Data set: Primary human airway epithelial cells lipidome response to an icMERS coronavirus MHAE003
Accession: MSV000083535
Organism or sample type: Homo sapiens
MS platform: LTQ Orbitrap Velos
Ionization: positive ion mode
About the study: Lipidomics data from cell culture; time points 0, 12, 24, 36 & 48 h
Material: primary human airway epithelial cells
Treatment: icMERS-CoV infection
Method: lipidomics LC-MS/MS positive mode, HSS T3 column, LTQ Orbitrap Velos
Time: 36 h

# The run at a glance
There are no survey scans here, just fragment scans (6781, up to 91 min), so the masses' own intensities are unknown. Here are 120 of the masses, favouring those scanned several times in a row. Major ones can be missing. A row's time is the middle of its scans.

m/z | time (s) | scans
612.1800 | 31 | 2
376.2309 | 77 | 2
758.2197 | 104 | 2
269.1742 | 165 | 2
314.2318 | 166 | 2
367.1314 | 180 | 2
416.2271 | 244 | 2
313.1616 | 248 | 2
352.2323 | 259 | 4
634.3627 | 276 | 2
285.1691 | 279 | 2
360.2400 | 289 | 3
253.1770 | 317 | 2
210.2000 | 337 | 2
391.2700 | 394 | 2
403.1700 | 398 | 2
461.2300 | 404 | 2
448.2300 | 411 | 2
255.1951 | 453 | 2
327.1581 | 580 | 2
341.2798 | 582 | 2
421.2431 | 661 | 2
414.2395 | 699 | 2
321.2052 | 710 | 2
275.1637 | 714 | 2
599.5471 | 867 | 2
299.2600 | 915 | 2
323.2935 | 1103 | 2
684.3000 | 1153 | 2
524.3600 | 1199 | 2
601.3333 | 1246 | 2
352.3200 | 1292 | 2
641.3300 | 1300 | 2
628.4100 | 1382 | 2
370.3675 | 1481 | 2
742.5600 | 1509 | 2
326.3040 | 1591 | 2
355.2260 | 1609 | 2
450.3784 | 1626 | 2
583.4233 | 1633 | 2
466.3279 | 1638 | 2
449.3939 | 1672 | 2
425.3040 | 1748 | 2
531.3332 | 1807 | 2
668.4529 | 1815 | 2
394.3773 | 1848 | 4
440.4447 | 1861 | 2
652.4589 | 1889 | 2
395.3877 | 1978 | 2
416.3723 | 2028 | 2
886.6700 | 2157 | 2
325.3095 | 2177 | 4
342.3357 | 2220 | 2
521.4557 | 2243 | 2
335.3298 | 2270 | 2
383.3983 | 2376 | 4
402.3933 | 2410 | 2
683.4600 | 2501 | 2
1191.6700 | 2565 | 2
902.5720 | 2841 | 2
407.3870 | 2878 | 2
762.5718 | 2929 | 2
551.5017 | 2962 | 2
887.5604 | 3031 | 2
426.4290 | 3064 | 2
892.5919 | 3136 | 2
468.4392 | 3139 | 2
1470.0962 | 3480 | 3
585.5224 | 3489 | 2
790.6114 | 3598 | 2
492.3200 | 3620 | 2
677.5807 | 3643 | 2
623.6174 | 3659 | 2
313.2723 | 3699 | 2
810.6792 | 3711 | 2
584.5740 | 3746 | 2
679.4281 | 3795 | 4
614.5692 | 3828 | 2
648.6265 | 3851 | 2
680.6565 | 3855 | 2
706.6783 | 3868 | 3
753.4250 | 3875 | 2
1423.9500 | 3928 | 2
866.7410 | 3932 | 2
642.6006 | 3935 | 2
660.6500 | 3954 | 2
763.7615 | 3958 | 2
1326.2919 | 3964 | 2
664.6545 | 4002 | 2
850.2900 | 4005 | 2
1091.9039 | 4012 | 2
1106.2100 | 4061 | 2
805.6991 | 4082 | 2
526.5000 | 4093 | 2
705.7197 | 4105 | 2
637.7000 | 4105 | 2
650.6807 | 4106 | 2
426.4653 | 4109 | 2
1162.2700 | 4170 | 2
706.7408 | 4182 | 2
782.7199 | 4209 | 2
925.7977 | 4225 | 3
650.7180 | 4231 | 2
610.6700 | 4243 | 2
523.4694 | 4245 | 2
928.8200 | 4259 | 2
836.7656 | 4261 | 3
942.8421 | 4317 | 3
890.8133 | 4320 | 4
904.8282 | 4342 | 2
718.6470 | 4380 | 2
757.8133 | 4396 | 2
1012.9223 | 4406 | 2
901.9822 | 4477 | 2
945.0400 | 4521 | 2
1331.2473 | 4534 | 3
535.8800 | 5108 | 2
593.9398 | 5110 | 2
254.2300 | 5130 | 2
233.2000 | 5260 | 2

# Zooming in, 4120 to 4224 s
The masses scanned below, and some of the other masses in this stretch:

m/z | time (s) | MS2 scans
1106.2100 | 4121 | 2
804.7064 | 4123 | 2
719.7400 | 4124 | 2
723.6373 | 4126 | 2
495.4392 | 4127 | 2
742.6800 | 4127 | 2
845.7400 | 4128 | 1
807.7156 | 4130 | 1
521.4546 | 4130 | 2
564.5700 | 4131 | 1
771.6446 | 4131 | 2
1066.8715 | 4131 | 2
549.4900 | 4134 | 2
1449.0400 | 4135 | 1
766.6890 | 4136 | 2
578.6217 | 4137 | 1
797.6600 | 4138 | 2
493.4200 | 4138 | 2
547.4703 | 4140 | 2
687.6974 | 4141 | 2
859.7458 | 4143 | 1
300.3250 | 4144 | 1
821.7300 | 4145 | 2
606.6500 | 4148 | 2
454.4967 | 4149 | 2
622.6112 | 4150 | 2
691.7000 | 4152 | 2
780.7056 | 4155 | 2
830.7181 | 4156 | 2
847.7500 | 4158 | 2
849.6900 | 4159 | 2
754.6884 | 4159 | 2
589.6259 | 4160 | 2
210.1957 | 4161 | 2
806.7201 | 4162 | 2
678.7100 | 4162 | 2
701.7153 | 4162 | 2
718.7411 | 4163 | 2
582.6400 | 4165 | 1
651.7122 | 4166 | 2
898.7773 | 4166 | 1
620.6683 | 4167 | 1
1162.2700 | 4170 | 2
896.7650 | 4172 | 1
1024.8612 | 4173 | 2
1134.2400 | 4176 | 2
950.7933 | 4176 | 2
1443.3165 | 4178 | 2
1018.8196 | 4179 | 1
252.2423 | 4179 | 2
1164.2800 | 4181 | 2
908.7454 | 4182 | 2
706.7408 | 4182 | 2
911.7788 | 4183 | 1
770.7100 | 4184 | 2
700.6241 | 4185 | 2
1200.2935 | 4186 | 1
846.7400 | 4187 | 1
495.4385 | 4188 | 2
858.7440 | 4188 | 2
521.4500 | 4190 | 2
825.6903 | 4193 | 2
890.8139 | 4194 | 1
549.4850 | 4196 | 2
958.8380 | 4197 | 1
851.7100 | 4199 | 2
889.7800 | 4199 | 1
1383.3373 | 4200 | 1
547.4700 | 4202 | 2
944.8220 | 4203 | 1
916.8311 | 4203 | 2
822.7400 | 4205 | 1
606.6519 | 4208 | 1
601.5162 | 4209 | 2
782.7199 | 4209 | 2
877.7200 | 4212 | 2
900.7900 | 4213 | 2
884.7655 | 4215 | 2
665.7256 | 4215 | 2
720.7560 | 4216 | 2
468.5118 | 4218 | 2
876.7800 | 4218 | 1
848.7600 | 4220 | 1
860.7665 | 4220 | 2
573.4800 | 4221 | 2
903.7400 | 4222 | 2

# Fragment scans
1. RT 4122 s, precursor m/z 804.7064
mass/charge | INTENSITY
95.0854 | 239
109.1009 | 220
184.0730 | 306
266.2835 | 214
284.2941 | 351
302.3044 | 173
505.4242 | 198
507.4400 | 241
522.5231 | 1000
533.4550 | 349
Precursor ion composition C50H94NO6+; no structure assigned.
Annotated peaks:
- 95.0854 C7H11+
- 109.1009 C8H13+
- 266.2835 C18H36N+
- 284.2941 C18H38NO+
- 302.3044 C18H40NO2+
- 505.4242 C32H57O4+
- 507.4400 C32H59O4+
- 522.5231 C34H68NO2+
- 533.4550 C34H61O4+

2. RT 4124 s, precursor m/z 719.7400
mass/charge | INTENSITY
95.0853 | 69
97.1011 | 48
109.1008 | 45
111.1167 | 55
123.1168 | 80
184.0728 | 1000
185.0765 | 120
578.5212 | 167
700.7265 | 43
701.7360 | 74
Low-mass fragments fit 123.1168 C9H15+, 111.1167 C8H15+, 95.0853 C7H11+.

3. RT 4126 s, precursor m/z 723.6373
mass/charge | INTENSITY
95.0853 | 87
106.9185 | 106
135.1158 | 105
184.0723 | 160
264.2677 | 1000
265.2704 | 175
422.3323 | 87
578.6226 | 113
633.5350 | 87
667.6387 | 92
A weak lead: Cer 47:8;O2, C47H79NO3, [M+NH4]+. Estimated probability 0.54.
Annotated peaks:
- 95.0853 C7H11+
- 135.1158 C10H15+
- 264.2677 C18H34N+
- 667.6387 C46H83O2+ (loss of CN2O)

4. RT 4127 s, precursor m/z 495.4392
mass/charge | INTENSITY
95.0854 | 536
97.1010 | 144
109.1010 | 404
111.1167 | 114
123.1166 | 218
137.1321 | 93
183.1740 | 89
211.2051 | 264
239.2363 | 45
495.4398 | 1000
Ion formula probably C31H59O4+.
Annotated peaks:
- 95.0854 C7H11+
- 97.1010 C7H13+
- 109.1010 C8H13+
- 111.1167 C8H15+
- 123.1166 C9H15+
- 137.1321 C10H17+
- 183.1740 C12H23O+
- 211.2051 C14H27O+
- 239.2363 C16H31O+
- 495.4398 precursor

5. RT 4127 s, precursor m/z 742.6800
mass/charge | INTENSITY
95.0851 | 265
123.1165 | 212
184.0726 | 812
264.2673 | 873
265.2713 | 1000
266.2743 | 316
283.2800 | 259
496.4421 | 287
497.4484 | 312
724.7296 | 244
Low-mass fragments fit 123.1165 C9H15+, 95.0851 C7H11+.

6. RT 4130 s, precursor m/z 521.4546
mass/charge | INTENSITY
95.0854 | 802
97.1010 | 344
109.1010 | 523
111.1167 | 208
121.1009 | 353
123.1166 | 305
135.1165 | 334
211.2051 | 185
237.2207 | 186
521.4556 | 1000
Ion formula C33H61O4+; adduct and structure open. Estimated probability 1.00. Likely class: Glycerolipids.
Annotated peaks:
- 95.0854 C7H11+
- 97.1010 C7H13+
- 109.1010 C8H13+
- 111.1167 C8H15+
- 121.1009 C9H13+
- 123.1166 C9H15+
- 135.1165 C10H15+
- 211.2051 C14H27O+
- 237.2207 C16H29O+
- 521.4556 precursor

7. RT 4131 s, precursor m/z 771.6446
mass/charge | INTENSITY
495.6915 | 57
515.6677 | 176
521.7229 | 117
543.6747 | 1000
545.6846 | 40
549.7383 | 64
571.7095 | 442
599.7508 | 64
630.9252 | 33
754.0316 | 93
Ion formula C47H88NaO6+; adduct and structure open. A better scan would help confirm this.

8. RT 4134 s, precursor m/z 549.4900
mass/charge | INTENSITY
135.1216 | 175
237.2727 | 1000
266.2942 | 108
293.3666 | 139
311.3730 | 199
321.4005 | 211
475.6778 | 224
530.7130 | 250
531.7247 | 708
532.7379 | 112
Ion formula C35H65O4+; adduct and structure open. A better scan would help confirm this.

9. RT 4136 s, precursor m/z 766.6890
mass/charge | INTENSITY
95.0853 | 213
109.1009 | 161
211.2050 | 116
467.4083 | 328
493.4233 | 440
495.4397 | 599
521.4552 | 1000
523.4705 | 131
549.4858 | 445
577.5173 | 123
[M+NH4]+ of TG 44:1, C47H88O6 (rule-based lipid annotation). Only the total of carbons and double bonds is known.
Annotated peaks:
- 95.0853 C7H11+
- 109.1009 C8H13+
- 211.2050 C14H27O+
- 467.4083 C29H55O4+
- 493.4233 C31H57O4+
- 495.4397 C31H59O4+
- 521.4552 C33H61O4+
- 523.4705 C33H63O4+
- 549.4858 C35H65O4+
- 577.5173 C37H69O4+ (loss of C10H23NO2)

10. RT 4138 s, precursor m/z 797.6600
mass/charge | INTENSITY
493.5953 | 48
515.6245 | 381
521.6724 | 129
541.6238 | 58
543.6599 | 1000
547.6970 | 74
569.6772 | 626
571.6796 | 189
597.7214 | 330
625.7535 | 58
Ion formula probably C49H90NaO6+. A better scan would help confirm this.

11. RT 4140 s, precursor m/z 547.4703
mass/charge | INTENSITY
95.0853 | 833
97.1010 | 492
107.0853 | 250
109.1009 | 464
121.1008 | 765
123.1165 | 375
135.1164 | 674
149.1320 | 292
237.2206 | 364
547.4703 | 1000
Ion formula C35H63O4+; adduct and structure open. Estimated probability 0.97. Likely class: Glycerolipids.
Annotated peaks:
- 95.0853 C7H11+
- 97.1010 C7H13+
- 107.0853 C8H11+
- 109.1009 C8H13+
- 121.1008 C9H13+
- 123.1165 C9H15+
- 135.1164 C10H15+
- 149.1320 C11H17+
- 237.2206 C16H29O+
- 547.4703 precursor

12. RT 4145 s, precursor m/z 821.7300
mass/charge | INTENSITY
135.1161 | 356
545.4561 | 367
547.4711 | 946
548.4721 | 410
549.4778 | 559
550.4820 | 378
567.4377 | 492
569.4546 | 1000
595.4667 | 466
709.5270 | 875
Ion formula probably C50H97N2O6+. This ion alone may not settle the call. Estimated probability 0.52.
Annotated peaks:
- 135.1161 C10H15+
- 547.4711 C35H63O4+
- 550.4820 C34H64NO4+
- 567.4377 C32H59N2O6+
- 569.4546 C32H61N2O6+
- 595.4667 C34H63N2O6+

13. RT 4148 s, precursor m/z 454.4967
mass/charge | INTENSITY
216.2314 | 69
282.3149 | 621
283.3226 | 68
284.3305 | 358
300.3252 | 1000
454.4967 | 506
Likely formula C30H64NO ([M]+, ion C30H64NO+). Estimated probability 0.78.
Annotated peaks:
- 216.2314 C13H30NO+
- 282.3149 C19H40N+ (loss of C11H24O)
- 284.3305 C19H42N+ (loss of C11H22O)
- 300.3252 C19H42NO+ (loss of C11H22)
- 454.4967 precursor

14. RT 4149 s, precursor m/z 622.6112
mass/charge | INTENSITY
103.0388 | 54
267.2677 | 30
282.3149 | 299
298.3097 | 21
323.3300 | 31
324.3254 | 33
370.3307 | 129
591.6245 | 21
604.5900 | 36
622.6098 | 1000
Ion formula probably C40H80NO3+. A better scan would help confirm this. Estimated probability 0.70.
Annotated peaks:
- 103.0388 C4H7O3+
- 267.2677 C18H35O+
- 282.3149 C19H40N+
- 298.3097 C19H40NO+
- 323.3300 C22H43O+
- 324.3254 C21H42NO+
- 370.3307 C22H44NO3+
- 622.6098 precursor

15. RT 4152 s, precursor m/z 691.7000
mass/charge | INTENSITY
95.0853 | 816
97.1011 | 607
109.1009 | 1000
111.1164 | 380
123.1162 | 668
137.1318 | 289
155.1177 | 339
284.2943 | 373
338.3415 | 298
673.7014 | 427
Low-mass fragments fit 137.1318 C10H17+, 123.1162 C9H15+, 111.1164 C8H15+, 109.1009 C8H13+, 97.1011 C7H13+, 95.0853 C7H11+.

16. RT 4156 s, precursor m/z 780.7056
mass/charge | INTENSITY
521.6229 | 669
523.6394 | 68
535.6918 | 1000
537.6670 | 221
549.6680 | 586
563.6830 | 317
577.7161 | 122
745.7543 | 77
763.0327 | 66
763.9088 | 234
Ion formula C48H94NO6+; adduct and structure open. A better scan would help confirm this.

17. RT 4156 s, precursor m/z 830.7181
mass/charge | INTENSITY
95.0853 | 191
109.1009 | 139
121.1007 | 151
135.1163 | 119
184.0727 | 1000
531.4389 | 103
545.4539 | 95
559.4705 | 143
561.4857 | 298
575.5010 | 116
Low-mass fragments fit 135.1163 C10H15+, 121.1007 C9H13+, 109.1009 C8H13+, 95.0853 C7H11+.

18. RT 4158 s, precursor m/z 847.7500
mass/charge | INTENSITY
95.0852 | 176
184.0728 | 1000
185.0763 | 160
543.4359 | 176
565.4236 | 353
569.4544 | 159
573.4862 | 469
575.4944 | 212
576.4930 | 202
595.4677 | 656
Low-mass fragments fit 95.0852 C7H11+.

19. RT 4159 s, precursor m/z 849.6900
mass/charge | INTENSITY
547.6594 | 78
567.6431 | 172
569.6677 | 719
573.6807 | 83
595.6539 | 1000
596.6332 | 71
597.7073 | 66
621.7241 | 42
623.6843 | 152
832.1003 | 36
Ion formula probably C53H94NaO6+. A better scan would help confirm this.

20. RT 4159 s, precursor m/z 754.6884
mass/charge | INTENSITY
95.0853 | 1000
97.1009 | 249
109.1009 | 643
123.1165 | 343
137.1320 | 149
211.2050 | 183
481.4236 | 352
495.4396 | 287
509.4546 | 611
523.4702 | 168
triacylglycerol; TG 43:0; C46H88O6; [M+NH4]+. Sum composition; the individual chains are not resolved.
Annotated peaks:
- 95.0853 C7H11+
- 97.1009 C7H13+
- 109.1009 C8H13+
- 123.1165 C9H15+
- 137.1320 C10H17+
- 211.2050 C14H27O+
- 481.4236 C30H57O4+
- 495.4396 C31H59O4+
- 509.4546 C32H61O4+
- 523.4702 C33H63O4+

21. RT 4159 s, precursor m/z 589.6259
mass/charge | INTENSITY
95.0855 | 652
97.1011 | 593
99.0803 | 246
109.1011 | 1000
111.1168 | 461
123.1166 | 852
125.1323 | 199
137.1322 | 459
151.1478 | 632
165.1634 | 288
Ion formula probably C41H81O+. Estimated probability 0.52.
Annotated peaks:
- 95.0855 C7H11+
- 97.1011 C7H13+
- 99.0803 C6H11O+
- 109.1011 C8H13+
- 111.1168 C8H15+
- 123.1166 C9H15+
- 125.1323 C9H17+
- 137.1322 C10H17+
- 151.1478 C11H19+
- 165.1634 C12H21+

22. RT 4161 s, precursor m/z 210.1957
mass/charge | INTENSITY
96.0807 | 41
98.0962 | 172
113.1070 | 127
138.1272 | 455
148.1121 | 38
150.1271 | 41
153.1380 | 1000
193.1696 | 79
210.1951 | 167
Likely formula C12H23N3 ([M+H]+, ion C12H24N3+). Estimated probability 0.85.
Annotated peaks:
- 96.0807 C6H10N+ (loss of C6H14N2)
- 98.0962 C6H12N+ (loss of C6H12N2)
- 113.1070 C6H13N2+ (loss of C6H11N)
- 138.1272 C9H16N+ (loss of C3H8N2)
- 150.1271 C10H16N+ (loss of C2H8N2)
- 153.1380 C9H17N2+ (loss of C3H7N)
- 193.1696 C12H21N2+ (loss of NH3)
- 210.1951 precursor

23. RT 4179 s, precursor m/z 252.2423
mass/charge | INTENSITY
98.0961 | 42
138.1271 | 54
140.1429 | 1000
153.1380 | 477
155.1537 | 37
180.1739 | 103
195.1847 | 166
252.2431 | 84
Likely formula C15H29N3 ([M+H]+, ion C15H30N3+). Estimated probability 0.98.
Annotated peaks:
- 98.0961 C6H12N+ (loss of C9H18N2)
- 138.1271 C9H16N+ (loss of C6H14N2)
- 140.1429 C9H18N+ (loss of C6H12N2)
- 153.1380 C9H17N2+ (loss of C6H13N)
- 180.1739 C12H22N+ (loss of C3H8N2)
- 195.1847 C12H23N2+ (loss of C3H7N)
- 252.2431 precursor

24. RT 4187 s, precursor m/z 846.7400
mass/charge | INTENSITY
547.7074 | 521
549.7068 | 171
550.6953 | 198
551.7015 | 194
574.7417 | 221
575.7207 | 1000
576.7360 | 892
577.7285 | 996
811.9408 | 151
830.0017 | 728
Ion formula probably C53H98NO6+. What was isolated is the M+2 isotope of that ion.

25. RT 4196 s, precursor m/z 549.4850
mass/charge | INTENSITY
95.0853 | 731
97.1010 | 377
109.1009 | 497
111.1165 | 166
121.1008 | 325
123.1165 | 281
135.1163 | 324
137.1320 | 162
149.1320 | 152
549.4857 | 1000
Likely formula C35H66O5 ([M+H-H2O]+, ion C35H65O4+). Estimated probability 0.92. Likely class: Glycerolipids.
Annotated peaks:
- 95.0853 C7H11+
- 97.1010 C7H13+
- 109.1009 C8H13+
- 111.1165 C8H15+
- 121.1008 C9H13+
- 123.1165 C9H15+
- 135.1163 C10H15+
- 137.1320 C10H17+
- 149.1320 C11H17+
- 549.4857 precursor

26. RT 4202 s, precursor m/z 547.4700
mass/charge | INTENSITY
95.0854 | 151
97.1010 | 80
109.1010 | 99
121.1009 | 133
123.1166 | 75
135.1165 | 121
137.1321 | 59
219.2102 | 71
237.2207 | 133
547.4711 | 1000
Ion formula C35H63O4+; adduct and structure open. Estimated probability 0.97. Likely class: Glycerolipids.
Annotated peaks:
- 95.0854 C7H11+
- 97.1010 C7H13+
- 109.1010 C8H13+
- 121.1009 C9H13+
- 123.1166 C9H15+
- 135.1165 C10H15+
- 137.1321 C10H17+
- 219.2102 C16H27+
- 237.2207 C16H29O+
- 547.4711 precursor

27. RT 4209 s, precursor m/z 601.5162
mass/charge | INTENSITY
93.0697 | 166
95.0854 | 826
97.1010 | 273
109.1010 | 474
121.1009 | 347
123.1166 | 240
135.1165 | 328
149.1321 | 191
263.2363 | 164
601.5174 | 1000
Likely formula C39H70O5 ([M+H-H2O]+, ion C39H69O4+). Estimated probability 0.85.
Annotated peaks:
- 93.0697 C7H9+
- 95.0854 C7H11+
- 97.1010 C7H13+
- 109.1010 C8H13+
- 121.1009 C9H13+
- 123.1166 C9H15+
- 135.1165 C10H15+
- 149.1321 C11H17+
- 263.2363 C18H31O+
- 601.5174 precursor

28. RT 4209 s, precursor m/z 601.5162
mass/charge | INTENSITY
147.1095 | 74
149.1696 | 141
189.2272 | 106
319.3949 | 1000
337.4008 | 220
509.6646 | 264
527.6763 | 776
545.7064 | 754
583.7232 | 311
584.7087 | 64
Ion formula probably C39H69O4+. A better scan would help confirm this.

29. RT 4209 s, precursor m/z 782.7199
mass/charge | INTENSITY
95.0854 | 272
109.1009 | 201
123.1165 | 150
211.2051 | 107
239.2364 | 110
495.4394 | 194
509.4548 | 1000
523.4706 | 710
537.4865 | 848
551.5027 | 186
triacylglycerol; TG 45:0; C48H92O6; [M+NH4]+.
Annotated peaks:
- 95.0854 C7H11+
- 109.1009 C8H13+
- 123.1165 C9H15+
- 211.2051 C14H27O+
- 239.2364 C16H31O+
- 495.4394 C31H59O4+
- 509.4548 C32H61O4+
- 523.4706 C33H63O4+
- 537.4865 C34H65O4+
- 551.5027 C35H67O4+

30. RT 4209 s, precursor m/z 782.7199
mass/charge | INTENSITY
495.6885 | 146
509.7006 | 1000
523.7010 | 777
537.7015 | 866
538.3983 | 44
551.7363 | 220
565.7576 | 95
Ion formula probably C48H96NO6+.

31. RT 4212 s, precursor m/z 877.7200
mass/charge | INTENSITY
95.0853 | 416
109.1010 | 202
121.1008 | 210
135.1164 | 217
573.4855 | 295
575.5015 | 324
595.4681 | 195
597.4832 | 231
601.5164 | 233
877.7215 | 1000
Likely formula C55H98O6 ([M+Na]+, ion C55H98NaO6+). Estimated probability 0.94. Likely class: Glycerolipids.
Annotated peaks:
- 95.0853 C7H11+
- 109.1010 C8H13+
- 121.1008 C9H13+
- 135.1164 C10H15+
- 877.7215 precursor

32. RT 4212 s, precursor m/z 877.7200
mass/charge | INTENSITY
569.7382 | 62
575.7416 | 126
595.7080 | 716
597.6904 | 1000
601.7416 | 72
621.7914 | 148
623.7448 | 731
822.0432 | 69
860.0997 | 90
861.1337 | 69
Ion formula C55H98NaO6+; adduct and structure open. A better scan would help confirm this.

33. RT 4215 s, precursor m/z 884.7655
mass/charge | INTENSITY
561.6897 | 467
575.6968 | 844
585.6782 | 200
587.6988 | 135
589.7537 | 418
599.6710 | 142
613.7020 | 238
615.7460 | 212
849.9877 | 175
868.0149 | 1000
Ion formula probably C56H102NO6+.

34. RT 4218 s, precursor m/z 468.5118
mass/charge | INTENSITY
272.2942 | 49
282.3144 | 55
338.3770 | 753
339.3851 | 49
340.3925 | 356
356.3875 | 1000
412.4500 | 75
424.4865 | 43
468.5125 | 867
Likely formula C31H66NO ([M]+, ion C31H66NO+). Estimated probability 0.85.
Annotated peaks:
- 272.2942 C17H38NO+ (loss of C14H28)
- 282.3144 C19H40N+ (loss of C12H26O)
- 338.3770 C23H48N+ (loss of C8H18O)
- 340.3925 C23H50N+ (loss of C8H16O)
- 356.3875 C23H50NO+ (loss of C8H16)
- 412.4500 C27H58NO+ (loss of C4H8)
- 424.4865 C29H62N+ (loss of C2H4O)
- 468.5125 precursor

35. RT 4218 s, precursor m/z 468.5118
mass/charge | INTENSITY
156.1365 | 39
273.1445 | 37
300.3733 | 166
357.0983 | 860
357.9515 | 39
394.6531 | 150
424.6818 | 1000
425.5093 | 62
Ion formula C31H66NO+; adduct and structure open. A better scan would help confirm this.

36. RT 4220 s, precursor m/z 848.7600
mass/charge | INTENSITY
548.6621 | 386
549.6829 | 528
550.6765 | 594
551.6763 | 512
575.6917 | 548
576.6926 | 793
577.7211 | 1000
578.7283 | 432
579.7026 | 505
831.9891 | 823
Ion formula probably C53H100NO6+. What was isolated is the M+2 isotope of that ion.

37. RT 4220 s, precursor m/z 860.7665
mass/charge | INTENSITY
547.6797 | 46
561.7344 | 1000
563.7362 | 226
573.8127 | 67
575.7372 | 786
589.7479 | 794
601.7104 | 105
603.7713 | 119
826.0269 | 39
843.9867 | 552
Ion formula C54H102NO6+; adduct and structure open. A better scan would help confirm this.

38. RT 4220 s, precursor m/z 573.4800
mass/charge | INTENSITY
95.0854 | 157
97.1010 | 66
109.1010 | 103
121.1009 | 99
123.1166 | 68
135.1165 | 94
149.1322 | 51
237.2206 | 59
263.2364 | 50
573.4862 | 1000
Formula candidates: C32H65N2O6+, score 0.15. Low-mass fragments fit 149.1322 C11H17+, 135.1165 C10H15+, 123.1166 C9H15+, 121.1009 C9H13+, 109.1010 C8H13+, 97.1010 C7H13+, 95.0854 C7H11+.

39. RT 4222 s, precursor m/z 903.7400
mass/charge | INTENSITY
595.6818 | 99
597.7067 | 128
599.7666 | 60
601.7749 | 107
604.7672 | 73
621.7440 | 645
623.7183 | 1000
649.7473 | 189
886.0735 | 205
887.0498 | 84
Ion formula C57H100NaO6+; adduct and structure open. A better scan would help confirm this.

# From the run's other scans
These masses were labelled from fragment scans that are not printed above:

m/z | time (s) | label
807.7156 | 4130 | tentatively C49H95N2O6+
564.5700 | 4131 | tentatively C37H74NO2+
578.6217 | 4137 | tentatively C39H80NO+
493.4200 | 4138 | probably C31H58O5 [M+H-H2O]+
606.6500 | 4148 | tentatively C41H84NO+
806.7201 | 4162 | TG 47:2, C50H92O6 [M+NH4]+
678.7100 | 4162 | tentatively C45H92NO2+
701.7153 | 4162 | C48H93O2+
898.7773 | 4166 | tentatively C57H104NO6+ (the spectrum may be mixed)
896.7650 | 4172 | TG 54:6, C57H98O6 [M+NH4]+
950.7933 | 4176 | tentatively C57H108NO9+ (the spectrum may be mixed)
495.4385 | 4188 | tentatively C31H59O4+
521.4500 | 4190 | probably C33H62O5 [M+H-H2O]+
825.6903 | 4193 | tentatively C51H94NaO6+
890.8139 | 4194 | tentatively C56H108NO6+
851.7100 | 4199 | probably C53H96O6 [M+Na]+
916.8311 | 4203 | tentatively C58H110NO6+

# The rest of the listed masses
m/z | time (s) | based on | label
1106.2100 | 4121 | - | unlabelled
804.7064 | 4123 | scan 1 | C50H94NO6+
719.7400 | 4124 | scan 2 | unlabelled
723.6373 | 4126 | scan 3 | tentatively Cer 47:8;O2, C47H79NO3 [M+NH4]+
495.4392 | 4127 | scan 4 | tentatively C31H59O4+
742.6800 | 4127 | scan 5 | unlabelled
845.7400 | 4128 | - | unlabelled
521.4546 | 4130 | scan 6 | C33H61O4+
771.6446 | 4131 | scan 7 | probably C47H88NaO6+
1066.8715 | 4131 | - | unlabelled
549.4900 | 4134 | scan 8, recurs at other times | probably C35H65O4+ (perhaps background, or a peak's tail)
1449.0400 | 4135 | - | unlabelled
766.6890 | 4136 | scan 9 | TG 44:1, C47H88O6 [M+NH4]+
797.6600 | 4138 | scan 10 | tentatively C49H90NaO6+
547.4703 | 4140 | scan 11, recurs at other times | C35H63O4+ (perhaps background, or a peak's tail)
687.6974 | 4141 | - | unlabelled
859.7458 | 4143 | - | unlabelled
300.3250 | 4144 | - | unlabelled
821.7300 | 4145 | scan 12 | tentatively C50H97N2O6+
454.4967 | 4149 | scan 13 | probably C30H64NO [M]+
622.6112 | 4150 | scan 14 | tentatively C40H80NO3+
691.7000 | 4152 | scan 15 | unlabelled
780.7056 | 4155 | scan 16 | probably C48H94NO6+
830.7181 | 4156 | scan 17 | unlabelled
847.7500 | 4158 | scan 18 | unlabelled
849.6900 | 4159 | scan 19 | tentatively C53H94NaO6+
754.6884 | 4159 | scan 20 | TG 43:0, C46H88O6 [M+NH4]+
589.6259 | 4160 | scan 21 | tentatively C41H81O+
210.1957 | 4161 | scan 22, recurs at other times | probably C12H23N3 [M+H]+ (perhaps background, or a peak's tail)
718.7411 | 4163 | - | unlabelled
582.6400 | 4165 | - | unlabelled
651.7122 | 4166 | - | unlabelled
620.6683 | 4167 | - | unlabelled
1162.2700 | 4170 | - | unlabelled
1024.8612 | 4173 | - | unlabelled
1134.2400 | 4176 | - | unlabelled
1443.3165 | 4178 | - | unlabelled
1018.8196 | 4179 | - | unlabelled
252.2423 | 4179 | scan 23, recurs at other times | probably C15H29N3 [M+H]+ (perhaps background, or a peak's tail)
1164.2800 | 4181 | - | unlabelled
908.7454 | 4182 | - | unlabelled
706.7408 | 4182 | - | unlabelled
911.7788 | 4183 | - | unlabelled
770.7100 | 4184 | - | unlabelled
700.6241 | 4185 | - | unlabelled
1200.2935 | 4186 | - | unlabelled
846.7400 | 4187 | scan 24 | perhaps an isotope peak of C53H98NO6+
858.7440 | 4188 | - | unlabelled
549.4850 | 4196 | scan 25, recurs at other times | probably C35H66O5 [M+H-H2O]+ (perhaps background, or a peak's tail)
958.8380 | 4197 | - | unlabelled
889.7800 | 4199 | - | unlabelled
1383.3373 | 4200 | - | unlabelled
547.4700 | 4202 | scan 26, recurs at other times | C35H63O4+ (perhaps background, or a peak's tail)
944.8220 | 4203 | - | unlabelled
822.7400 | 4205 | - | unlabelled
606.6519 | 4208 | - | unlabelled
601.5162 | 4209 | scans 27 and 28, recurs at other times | probably C39H70O5 [M+H-H2O]+ (perhaps background, or a peak's tail)
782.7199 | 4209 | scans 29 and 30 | TG 45:0, C48H92O6 [M+NH4]+
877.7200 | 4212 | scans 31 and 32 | probably C55H98O6 [M+Na]+
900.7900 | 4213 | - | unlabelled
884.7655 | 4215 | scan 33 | tentatively C56H102NO6+
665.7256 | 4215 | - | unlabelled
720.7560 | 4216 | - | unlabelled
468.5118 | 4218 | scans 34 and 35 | probably C31H66NO [M]+
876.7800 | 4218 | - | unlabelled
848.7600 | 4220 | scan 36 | perhaps an isotope peak of C53H100NO6+
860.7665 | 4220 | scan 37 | probably C54H102NO6+
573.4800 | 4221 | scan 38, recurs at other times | unlabelled (perhaps background, or a peak's tail)
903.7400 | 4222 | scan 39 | probably C57H100NaO6+